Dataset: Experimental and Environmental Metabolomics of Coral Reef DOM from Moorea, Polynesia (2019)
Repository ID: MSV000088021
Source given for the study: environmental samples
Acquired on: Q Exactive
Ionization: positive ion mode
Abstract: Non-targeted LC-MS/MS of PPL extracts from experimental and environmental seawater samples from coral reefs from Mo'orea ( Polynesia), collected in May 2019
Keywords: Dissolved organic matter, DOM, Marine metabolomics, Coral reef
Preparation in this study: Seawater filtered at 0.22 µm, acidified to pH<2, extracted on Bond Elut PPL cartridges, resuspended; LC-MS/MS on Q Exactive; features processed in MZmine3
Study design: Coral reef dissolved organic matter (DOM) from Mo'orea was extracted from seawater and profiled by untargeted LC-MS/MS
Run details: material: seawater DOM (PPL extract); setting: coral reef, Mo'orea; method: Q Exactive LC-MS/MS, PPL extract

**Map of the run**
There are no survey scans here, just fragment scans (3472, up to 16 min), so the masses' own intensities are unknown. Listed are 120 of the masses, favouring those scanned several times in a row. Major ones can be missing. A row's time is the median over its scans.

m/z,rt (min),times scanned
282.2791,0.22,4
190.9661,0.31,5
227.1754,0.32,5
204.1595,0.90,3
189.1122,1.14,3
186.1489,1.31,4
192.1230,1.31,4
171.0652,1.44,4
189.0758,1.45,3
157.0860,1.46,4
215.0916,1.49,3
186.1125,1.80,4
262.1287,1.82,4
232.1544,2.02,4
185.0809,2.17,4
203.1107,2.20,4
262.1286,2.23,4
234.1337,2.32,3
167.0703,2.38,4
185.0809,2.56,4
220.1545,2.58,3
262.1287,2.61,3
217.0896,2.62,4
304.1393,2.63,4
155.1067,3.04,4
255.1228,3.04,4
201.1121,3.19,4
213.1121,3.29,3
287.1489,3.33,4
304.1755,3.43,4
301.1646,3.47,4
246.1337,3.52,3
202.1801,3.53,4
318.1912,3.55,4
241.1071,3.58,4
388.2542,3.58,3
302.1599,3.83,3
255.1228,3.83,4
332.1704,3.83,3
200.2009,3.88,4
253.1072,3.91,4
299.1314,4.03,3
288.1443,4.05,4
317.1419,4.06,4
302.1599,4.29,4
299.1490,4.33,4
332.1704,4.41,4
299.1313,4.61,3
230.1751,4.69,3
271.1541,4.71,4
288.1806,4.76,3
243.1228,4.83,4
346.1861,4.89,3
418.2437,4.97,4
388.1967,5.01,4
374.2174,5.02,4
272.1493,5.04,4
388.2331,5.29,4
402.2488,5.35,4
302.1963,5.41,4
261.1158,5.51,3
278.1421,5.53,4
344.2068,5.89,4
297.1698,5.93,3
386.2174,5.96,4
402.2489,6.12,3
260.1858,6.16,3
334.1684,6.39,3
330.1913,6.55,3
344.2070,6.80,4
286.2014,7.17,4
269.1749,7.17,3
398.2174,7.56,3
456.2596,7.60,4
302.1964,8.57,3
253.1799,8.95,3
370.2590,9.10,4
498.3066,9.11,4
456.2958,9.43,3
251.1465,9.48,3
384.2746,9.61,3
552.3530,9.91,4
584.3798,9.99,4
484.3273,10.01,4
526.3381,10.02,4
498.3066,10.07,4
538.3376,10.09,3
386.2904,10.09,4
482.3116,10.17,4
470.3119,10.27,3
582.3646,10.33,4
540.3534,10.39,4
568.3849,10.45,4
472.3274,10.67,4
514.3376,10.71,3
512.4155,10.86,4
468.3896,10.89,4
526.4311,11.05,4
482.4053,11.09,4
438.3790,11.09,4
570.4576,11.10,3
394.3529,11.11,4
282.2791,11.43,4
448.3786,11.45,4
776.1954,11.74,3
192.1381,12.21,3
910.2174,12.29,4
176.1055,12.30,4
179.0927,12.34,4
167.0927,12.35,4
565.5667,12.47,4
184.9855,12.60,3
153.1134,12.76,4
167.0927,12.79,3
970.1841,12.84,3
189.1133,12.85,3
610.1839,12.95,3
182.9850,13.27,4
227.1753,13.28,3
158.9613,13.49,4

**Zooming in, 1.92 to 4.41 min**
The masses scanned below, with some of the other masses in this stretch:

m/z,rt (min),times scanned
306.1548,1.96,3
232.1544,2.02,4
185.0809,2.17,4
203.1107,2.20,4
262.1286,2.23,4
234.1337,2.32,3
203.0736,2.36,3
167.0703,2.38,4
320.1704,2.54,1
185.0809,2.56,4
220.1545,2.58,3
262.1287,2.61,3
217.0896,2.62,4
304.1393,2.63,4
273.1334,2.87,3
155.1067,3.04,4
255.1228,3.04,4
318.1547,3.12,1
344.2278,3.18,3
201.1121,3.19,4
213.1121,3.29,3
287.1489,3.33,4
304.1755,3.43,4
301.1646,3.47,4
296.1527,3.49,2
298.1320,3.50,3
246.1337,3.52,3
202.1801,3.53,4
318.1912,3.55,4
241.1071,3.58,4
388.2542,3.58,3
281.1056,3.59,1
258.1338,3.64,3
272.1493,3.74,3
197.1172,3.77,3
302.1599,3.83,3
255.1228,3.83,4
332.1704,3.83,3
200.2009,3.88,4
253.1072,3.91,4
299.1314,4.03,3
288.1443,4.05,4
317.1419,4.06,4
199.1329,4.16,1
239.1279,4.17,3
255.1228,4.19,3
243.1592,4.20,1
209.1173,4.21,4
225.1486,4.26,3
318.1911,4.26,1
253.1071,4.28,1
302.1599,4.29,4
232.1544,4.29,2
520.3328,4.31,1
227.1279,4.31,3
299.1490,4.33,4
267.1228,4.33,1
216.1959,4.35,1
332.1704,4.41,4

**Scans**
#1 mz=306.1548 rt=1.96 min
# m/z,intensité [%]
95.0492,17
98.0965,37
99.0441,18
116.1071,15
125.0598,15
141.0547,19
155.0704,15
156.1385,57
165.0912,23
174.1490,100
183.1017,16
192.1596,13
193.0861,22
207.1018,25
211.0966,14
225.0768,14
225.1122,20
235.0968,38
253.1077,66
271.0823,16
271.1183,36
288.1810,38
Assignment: The ion is C13H24NO7+. Confidence 1.00.
Peak assignments: m/z 271.1183 C13H19O6+; m/z 253.1077 C13H17O5+; m/z 235.0968 C13H15O4+; m/z 225.1122 C12H17O4+; m/z 225.0768 C11H13O5+; m/z 211.0966 C11H15O4+; m/z 207.1018 C12H15O3+; m/z 193.0861 C11H13O3+; m/z 192.1596 C9H22NO3+; m/z 174.1490 C9H20NO2+; m/z 156.1385 C9H18NO+; m/z 155.0704 C8H11O3+; m/z 141.0547 C7H9O3+; m/z 99.0441 C5H7O2+; m/z 95.0492 C6H7O+

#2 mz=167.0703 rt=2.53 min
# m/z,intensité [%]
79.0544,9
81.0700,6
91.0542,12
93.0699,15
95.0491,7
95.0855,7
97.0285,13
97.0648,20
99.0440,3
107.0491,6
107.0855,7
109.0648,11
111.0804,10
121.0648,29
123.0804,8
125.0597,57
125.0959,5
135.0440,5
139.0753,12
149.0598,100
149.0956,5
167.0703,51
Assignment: Level 3: related to the [M+H-H2O]+ ion of 3,4-dihydroxyphenylglycol, OCC(O)c1ccc(O)c(O)c1, with +CH2 (+14.0157 Da). Ion formula C9H11O3+. The link is tentative.
Peak assignments: m/z 167.0703 C9H11O3+ (precursor); m/z 149.0598 C9H9O2+; m/z 135.0440 C8H7O2+; m/z 111.0804 C7H11O+; m/z 109.0648 C7H9O+; m/z 107.0491 C7H7O+; m/z 97.0648 C6H9O+; m/z 95.0855 C7H11+; m/z 95.0491 C6H7O+; m/z 93.0699 C7H9+; m/z 81.0700 C6H9+; m/z 79.0544 C6H7+

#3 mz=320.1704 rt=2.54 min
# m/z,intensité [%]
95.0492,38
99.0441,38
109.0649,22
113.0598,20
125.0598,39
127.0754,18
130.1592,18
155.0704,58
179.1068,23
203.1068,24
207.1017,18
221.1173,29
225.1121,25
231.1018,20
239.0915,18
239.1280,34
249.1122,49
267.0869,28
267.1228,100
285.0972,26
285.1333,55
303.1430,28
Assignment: The ion is C14H26NO7+. Confidence 0.98.
Peak assignments: m/z 303.1430 C14H23O7+; m/z 285.1333 C14H21O6+; m/z 267.1228 C14H19O5+; m/z 249.1122 C14H17O4+; m/z 239.1280 C13H19O4+; m/z 239.0915 C12H15O5+; m/z 231.1018 C14H15O3+; m/z 225.1121 C12H17O4+; m/z 221.1173 C13H17O3+; m/z 207.1017 C12H15O3+; m/z 203.1068 C13H15O2+; m/z 179.1068 C11H15O2+; m/z 155.0704 C8H11O3+; m/z 113.0598 C6H9O2+; m/z 109.0649 C7H9O+; m/z 99.0441 C5H7O2+; m/z 95.0492 C6H7O+

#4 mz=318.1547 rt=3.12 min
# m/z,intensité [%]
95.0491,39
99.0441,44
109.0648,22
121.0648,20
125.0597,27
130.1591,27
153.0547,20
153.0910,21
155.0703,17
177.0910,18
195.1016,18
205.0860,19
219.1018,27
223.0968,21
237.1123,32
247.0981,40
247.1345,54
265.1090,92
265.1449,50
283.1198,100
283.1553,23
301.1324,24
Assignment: The ion is C14H24NO7+. Confidence 1.00.
Peak assignments: m/z 237.1123 C13H17O4+; m/z 223.0968 C12H15O4+; m/z 219.1018 C13H15O3+; m/z 205.0860 C12H13O3+; m/z 195.1016 C11H15O3+; m/z 177.0910 C11H13O2+; m/z 155.0703 C8H11O3+; m/z 153.0547 C8H9O3+; m/z 109.0648 C7H9O+; m/z 99.0441 C5H7O2+; m/z 95.0491 C6H7O+

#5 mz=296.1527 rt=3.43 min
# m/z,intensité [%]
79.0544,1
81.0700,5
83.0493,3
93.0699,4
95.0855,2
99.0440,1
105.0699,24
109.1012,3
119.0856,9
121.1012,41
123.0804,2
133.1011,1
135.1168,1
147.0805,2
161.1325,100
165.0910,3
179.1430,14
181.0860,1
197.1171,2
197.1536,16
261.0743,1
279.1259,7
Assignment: Tentative composition C12H26NO5S+. Confidence 0.55.
Peak assignments: m/z 279.1259 C12H23O5S+; m/z 197.1536 C12H21O2+; m/z 161.1325 C12H17+; m/z 119.0856 C9H11+; m/z 105.0699 C8H9+; m/z 81.0700 C6H9+

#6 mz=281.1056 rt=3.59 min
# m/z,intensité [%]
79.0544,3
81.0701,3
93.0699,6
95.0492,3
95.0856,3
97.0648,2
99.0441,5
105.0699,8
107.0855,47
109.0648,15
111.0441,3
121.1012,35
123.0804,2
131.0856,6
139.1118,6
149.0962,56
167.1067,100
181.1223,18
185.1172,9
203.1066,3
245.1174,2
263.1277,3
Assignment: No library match. Candidate ion formulas, none certain: C11H21O6S+ 0.88. If right, neutral C11H20O6S, [M+H]+. If C11H21O6S+: assigned product ions: 185.1172 C10H17O3+, 181.1223 C11H17O2+, 139.1118 C9H15O+, 131.0856 C10H11+, 109.0648 C7H9O+, 107.0855 C8H11+, 105.0699 C8H9+, 99.0441 C5H7O2+, 93.0699 C7H9+.

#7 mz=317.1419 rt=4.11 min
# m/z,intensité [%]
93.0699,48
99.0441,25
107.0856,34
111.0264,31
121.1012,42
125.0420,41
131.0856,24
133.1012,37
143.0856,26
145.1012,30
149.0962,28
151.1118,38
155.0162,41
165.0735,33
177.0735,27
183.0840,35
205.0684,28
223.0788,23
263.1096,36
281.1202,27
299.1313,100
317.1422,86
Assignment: Precursor ion composition C15H25O5S+; no structure assigned.
Peak assignments: m/z 317.1422 C15H25O5S+ (precursor); m/z 299.1313 C15H23O4S+; m/z 281.1202 C15H21O3S+; m/z 263.1096 C15H19O2S+; m/z 223.0788 C12H15O2S+; m/z 205.0684 C12H13OS+; m/z 183.0840 C10H15OS+; m/z 165.0735 C10H13S+; m/z 155.0162 C7H7O2S+; m/z 151.1118 C10H15O+; m/z 143.0856 C11H11+; m/z 131.0856 C10H11+; m/z 125.0420 C7H9S+; m/z 111.0264 C6H7S+; m/z 107.0856 C8H11+; m/z 99.0441 C5H7O2+; m/z 93.0699 C7H9+

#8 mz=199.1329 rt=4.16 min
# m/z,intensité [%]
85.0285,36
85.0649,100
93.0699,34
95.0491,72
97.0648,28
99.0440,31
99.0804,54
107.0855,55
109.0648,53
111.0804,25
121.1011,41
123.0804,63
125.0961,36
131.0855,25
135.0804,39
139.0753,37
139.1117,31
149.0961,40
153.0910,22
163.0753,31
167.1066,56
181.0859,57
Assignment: Ion C11H19O3+, likely [M+H]+ of C11H18O3; structure open. Confidence 0.79.
Peak assignments: m/z 139.1117 C9H15O+; m/z 131.0855 C10H11+; m/z 111.0804 C7H11O+; m/z 109.0648 C7H9O+; m/z 107.0855 C8H11+; m/z 99.0804 C6H11O+; m/z 99.0440 C5H7O2+; m/z 97.0648 C6H9O+; m/z 95.0491 C6H7O+; m/z 93.0699 C7H9+; m/z 85.0649 C5H9O+; m/z 85.0285 C4H5O2+

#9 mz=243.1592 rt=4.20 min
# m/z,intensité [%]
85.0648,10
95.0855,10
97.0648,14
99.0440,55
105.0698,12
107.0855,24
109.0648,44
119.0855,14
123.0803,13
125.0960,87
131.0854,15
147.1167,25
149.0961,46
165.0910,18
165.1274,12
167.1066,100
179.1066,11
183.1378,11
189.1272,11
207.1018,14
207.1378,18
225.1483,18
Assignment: Ion C13H23O4+, likely [M+H]+ of C13H22O4; structure open. Confidence 0.87.
Peak assignments: m/z 225.1483 C13H21O3+; m/z 207.1378 C13H19O2+; m/z 189.1272 C13H17O+; m/z 183.1378 C11H19O2+; m/z 179.1066 C11H15O2+; m/z 165.1274 C11H17O+; m/z 147.1167 C11H15+; m/z 131.0854 C10H11+; m/z 119.0855 C9H11+; m/z 109.0648 C7H9O+; m/z 107.0855 C8H11+; m/z 105.0698 C8H9+; m/z 99.0440 C5H7O2+; m/z 97.0648 C6H9O+; m/z 95.0855 C7H11+; m/z 85.0648 C5H9O+

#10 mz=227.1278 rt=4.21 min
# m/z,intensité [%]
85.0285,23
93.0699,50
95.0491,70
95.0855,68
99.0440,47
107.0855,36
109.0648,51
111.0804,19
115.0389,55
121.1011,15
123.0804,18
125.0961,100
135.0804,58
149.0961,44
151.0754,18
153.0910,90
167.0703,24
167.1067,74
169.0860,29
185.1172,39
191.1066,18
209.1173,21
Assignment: Ion C12H19O4+, likely [M+H]+ of C12H18O4; structure open. Confidence 0.87.
Peak assignments: m/z 209.1173 C12H17O3+; m/z 191.1066 C12H15O2+; m/z 185.1172 C10H17O3+; m/z 169.0860 C9H13O3+; m/z 167.0703 C9H11O3+; m/z 115.0389 C5H7O3+; m/z 111.0804 C7H11O+; m/z 109.0648 C7H9O+; m/z 107.0855 C8H11+; m/z 99.0440 C5H7O2+; m/z 95.0855 C7H11+; m/z 95.0491 C6H7O+; m/z 93.0699 C7H9+; m/z 85.0285 C4H5O2+

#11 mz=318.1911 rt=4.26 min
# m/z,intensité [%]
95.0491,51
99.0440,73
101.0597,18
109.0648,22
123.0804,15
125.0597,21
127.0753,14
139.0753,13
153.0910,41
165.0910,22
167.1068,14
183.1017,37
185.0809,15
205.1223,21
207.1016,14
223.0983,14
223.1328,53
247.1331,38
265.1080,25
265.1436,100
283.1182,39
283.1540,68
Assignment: Ion C15H28NO6+, likely [M+NH4]+ of C15H24O6; structure open. Confidence 0.96.
Peak assignments: m/z 283.1540 C15H23O5+; m/z 265.1436 C15H21O4+; m/z 247.1331 C15H19O3+; m/z 223.1328 C13H19O3+; m/z 207.1016 C12H15O3+; m/z 205.1223 C13H17O2+; m/z 185.0809 C9H13O4+; m/z 109.0648 C7H9O+; m/z 101.0597 C5H9O2+; m/z 99.0440 C5H7O2+; m/z 95.0491 C6H7O+

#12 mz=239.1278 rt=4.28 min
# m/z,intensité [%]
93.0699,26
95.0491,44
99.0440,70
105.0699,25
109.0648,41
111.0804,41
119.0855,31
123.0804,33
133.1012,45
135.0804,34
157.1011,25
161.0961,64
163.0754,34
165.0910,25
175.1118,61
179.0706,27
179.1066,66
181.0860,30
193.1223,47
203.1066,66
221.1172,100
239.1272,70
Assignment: Ion C13H19O4+, likely [M+H]+ of C13H18O4; structure open. Confidence 0.82.
Peak assignments: m/z 239.1272 C13H19O4+ (precursor); m/z 221.1172 C13H17O3+; m/z 203.1066 C13H15O2+; m/z 193.1223 C12H17O2+; m/z 181.0860 C10H13O3+; m/z 179.1066 C11H15O2+; m/z 179.0706 C10H11O3+; m/z 175.1118 C12H15O+; m/z 163.0754 C10H11O2+; m/z 161.0961 C11H13O+; m/z 157.1011 C12H13+; m/z 119.0855 C9H11+; m/z 111.0804 C7H11O+; m/z 109.0648 C7H9O+; m/z 105.0699 C8H9+; m/z 99.0440 C5H7O2+; m/z 95.0491 C6H7O+; m/z 93.0699 C7H9+

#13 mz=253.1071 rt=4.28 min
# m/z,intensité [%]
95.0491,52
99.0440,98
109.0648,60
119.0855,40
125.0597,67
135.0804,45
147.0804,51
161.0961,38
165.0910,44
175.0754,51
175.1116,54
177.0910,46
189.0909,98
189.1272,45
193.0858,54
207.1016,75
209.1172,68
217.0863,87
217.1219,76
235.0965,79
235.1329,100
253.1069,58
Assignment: Ion C13H17O5+, likely [M+H]+ of C13H16O5; structure open. Confidence 0.83.
Peak assignments: m/z 253.1069 C13H17O5+ (precursor); m/z 235.0965 C13H15O4+; m/z 217.0863 C13H13O3+; m/z 209.1172 C12H17O3+; m/z 207.1016 C12H15O3+; m/z 193.0858 C11H13O3+; m/z 189.0909 C12H13O2+; m/z 177.0910 C11H13O2+; m/z 175.1116 C12H15O+; m/z 175.0754 C11H11O2+; m/z 161.0961 C11H13O+; m/z 147.0804 C10H11O+; m/z 119.0855 C9H11+; m/z 109.0648 C7H9O+; m/z 99.0440 C5H7O2+; m/z 95.0491 C6H7O+

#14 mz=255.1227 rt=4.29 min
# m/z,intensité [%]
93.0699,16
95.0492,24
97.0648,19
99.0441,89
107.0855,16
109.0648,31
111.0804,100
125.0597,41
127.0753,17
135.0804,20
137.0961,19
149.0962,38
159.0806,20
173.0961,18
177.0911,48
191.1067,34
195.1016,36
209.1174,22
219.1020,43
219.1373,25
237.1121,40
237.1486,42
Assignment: Ion C13H19O5+, likely [M+H]+ of C13H18O5; structure open. Confidence 0.86.
Peak assignments: m/z 237.1121 C13H17O4+; m/z 219.1020 C13H15O3+; m/z 209.1174 C12H17O3+; m/z 195.1016 C11H15O3+; m/z 191.1067 C12H15O2+; m/z 177.0911 C11H13O2+; m/z 173.0961 C12H13O+; m/z 159.0806 C11H11O+; m/z 111.0804 C7H11O+; m/z 109.0648 C7H9O+; m/z 107.0855 C8H11+; m/z 99.0441 C5H7O2+; m/z 97.0648 C6H9O+; m/z 95.0492 C6H7O+; m/z 93.0699 C7H9+

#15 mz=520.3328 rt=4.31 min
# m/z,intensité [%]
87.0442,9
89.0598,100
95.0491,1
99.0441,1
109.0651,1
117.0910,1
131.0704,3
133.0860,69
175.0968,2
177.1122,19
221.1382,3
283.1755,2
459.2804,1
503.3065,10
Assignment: C22H46O12, seen as [M+NH4]+. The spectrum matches undecaethylene glycol, OCCOCCOCCOCCOCCOCCOCCOCCOCCOCCOCCO (MSI level 2). A positional isomer or stereoisomer could give the same spectrum.
Peak assignments: m/z 503.3065 C22H47O12+; m/z 221.1382 C10H21O5+; m/z 177.1122 C8H17O4+; m/z 175.0968 C8H15O4+; m/z 131.0704 C6H11O3+; m/z 89.0598 C4H9O2+; m/z 87.0442 C4H7O2+

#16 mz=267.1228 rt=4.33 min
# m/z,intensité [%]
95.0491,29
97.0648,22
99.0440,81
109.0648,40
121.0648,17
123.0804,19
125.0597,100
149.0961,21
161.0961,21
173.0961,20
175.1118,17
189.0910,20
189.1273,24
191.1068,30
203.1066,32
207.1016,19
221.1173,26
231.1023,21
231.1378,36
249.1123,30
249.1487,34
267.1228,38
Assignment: The ion is C14H19O5+. Confidence 0.99.
Peak assignments: m/z 267.1228 C14H19O5+ (precursor); m/z 249.1123 C14H17O4+; m/z 231.1023 C14H15O3+; m/z 221.1173 C13H17O3+; m/z 207.1016 C12H15O3+; m/z 203.1066 C13H15O2+; m/z 191.1068 C12H15O2+; m/z 189.1273 C13H17O+; m/z 189.0910 C12H13O2+; m/z 175.1118 C12H15O+; m/z 173.0961 C12H13O+; m/z 161.0961 C11H13O+; m/z 109.0648 C7H9O+; m/z 99.0440 C5H7O2+; m/z 97.0648 C6H9O+; m/z 95.0491 C6H7O+

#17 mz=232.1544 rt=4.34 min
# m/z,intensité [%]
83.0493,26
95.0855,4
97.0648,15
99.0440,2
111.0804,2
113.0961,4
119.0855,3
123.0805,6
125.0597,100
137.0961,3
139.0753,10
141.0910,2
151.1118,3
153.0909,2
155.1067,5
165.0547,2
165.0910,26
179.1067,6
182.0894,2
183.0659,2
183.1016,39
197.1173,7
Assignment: The ion is C11H22NO4+. Confidence 1.00.
Peak assignments: m/z 197.1173 C11H17O3+; m/z 179.1067 C11H15O2+; m/z 155.1067 C9H15O2+; m/z 97.0648 C6H9O+; m/z 95.0855 C7H11+; m/z 83.0493 C5H7O+

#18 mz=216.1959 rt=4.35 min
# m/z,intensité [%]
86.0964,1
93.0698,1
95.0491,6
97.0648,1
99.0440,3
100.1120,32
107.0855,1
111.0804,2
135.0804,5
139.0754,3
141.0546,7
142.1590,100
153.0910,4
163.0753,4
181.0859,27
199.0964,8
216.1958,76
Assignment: Ion C12H26NO2+, likely [M+H]+ of C12H25NO2; structure open. Confidence 0.96. Likely class: Carboxylic acids and derivatives.
Structure candidates for C12H25NO2 [M+H]+, most likely first: 0.10 3-(dibutylamino)-2-methylpropanoic acid, CCCCN(CCCC)CC(C)C(=O)O; 0.05 methyl 3-(dibutylamino)propanoate, CCCCN(CCCC)CCC(=O)OC; 0.85 not listed
Peak assignments: m/z 216.1958 C12H26NO2+ (precursor); m/z 142.1590 C9H20N+; m/z 100.1120 C6H14N+; m/z 95.0491 C6H7O+

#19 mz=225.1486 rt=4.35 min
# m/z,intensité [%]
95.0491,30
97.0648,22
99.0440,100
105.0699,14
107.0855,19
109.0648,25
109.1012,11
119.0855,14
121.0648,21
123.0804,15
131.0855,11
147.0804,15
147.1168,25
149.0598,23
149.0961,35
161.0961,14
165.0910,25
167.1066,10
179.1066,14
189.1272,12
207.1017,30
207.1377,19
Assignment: Ion C13H21O3+, likely [M+H]+ of C13H20O3; structure open. Confidence 0.87.
Peak assignments: m/z 207.1377 C13H19O2+; m/z 189.1272 C13H17O+; m/z 179.1066 C11H15O2+; m/z 161.0961 C11H13O+; m/z 147.1168 C11H15+; m/z 147.0804 C10H11O+; m/z 131.0855 C10H11+; m/z 119.0855 C9H11+; m/z 109.1012 C8H13+; m/z 109.0648 C7H9O+; m/z 107.0855 C8H11+; m/z 105.0699 C8H9+; m/z 99.0440 C5H7O2+; m/z 97.0648 C6H9O+; m/z 95.0491 C6H7O+

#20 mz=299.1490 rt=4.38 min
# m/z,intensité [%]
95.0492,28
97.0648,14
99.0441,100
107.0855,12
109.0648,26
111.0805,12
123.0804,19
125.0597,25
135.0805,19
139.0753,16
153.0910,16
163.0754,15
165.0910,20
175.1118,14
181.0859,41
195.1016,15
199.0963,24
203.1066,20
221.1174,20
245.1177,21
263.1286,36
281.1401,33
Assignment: The ion is C15H23O6+. Confidence 1.00.
Peak assignments: m/z 263.1286 C15H19O4+; m/z 245.1177 C15H17O3+; m/z 221.1174 C13H17O3+; m/z 203.1066 C13H15O2+; m/z 199.0963 C10H15O4+; m/z 195.1016 C11H15O3+; m/z 181.0859 C10H13O3+; m/z 175.1118 C12H15O+; m/z 163.0754 C10H11O2+; m/z 111.0805 C7H11O+; m/z 109.0648 C7H9O+; m/z 107.0855 C8H11+; m/z 99.0441 C5H7O2+; m/z 97.0648 C6H9O+; m/z 95.0492 C6H7O+

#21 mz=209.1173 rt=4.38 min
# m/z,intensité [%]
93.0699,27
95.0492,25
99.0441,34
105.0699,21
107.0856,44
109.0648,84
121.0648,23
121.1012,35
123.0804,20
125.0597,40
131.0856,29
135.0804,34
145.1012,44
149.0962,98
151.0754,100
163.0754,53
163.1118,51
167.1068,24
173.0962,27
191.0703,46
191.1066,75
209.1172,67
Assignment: The ion is C12H17O3+. Confidence 1.00.
Peak assignments: m/z 209.1172 C12H17O3+ (precursor); m/z 191.1066 C12H15O2+; m/z 173.0962 C12H13O+; m/z 163.1118 C11H15O+; m/z 163.0754 C10H11O2+; m/z 131.0856 C10H11+; m/z 109.0648 C7H9O+; m/z 107.0856 C8H11+; m/z 105.0699 C8H9+; m/z 99.0441 C5H7O2+; m/z 95.0492 C6H7O+; m/z 93.0699 C7H9+

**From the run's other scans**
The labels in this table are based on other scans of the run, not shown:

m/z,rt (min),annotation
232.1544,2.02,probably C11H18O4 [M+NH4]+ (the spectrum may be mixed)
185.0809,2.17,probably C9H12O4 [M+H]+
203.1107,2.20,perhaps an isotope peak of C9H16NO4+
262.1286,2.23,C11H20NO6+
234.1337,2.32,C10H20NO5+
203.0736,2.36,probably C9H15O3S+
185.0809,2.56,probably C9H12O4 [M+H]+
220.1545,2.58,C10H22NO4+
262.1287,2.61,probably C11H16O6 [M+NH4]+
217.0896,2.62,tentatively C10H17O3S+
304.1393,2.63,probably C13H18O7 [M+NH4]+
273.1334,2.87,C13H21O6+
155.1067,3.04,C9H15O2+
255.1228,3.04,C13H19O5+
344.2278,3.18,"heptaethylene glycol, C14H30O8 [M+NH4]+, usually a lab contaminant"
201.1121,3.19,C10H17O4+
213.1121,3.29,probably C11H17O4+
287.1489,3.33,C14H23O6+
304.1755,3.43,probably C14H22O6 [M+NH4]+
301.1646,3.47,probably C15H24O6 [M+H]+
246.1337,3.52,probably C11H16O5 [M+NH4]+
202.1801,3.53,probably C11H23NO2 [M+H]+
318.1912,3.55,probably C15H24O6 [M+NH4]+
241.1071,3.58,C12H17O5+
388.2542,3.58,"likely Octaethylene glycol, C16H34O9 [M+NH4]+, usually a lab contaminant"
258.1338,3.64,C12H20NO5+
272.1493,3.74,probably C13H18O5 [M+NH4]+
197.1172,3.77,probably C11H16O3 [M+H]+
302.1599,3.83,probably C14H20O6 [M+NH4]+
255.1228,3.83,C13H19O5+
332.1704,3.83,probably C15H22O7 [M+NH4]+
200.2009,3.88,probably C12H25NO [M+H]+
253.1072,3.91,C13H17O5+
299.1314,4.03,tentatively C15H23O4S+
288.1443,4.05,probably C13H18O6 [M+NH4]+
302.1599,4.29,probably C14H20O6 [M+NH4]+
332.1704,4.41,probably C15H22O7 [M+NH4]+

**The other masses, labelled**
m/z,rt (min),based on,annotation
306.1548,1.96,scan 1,C13H24NO7+
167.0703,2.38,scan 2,C9H11O3+
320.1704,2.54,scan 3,C14H26NO7+
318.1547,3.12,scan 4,C14H24NO7+
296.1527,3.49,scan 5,tentatively C12H26NO5S+
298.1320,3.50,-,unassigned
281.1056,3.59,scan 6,unassigned
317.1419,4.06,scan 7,C15H25O5S+
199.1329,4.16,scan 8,probably C11H18O3 [M+H]+
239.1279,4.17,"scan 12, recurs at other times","probably C13H18O4 [M+H]+ (perhaps background, or a peak's tail)"
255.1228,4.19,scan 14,probably C13H18O5 [M+H]+
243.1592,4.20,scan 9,probably C13H22O4 [M+H]+
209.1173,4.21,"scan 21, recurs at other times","C12H17O3+ (perhaps background, or a peak's tail)"
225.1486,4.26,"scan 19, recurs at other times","probably C13H20O3 [M+H]+ (perhaps background, or a peak's tail)"
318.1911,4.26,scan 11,probably C15H24O6 [M+NH4]+
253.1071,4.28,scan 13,probably C13H16O5 [M+H]+
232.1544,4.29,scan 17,C11H22NO4+
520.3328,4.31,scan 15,"putatively undecaethylene glycol, C22H46O12 [M+NH4]+, usually a lab contaminant"
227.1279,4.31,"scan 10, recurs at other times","probably C12H18O4 [M+H]+ (perhaps background, or a peak's tail)"
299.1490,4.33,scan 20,C15H23O6+
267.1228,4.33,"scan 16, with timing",probably [M+H-H2O]+ of the molecule that gives 302.1599 (C14H20O6)
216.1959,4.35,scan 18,probably C12H25NO2 [M+H]+

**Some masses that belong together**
- At 4.29 min, 2 masses probably come from one molecule, C14H20O6: 302.1599 [M+NH4]+ and 267.1228 [M+H-H2O]+.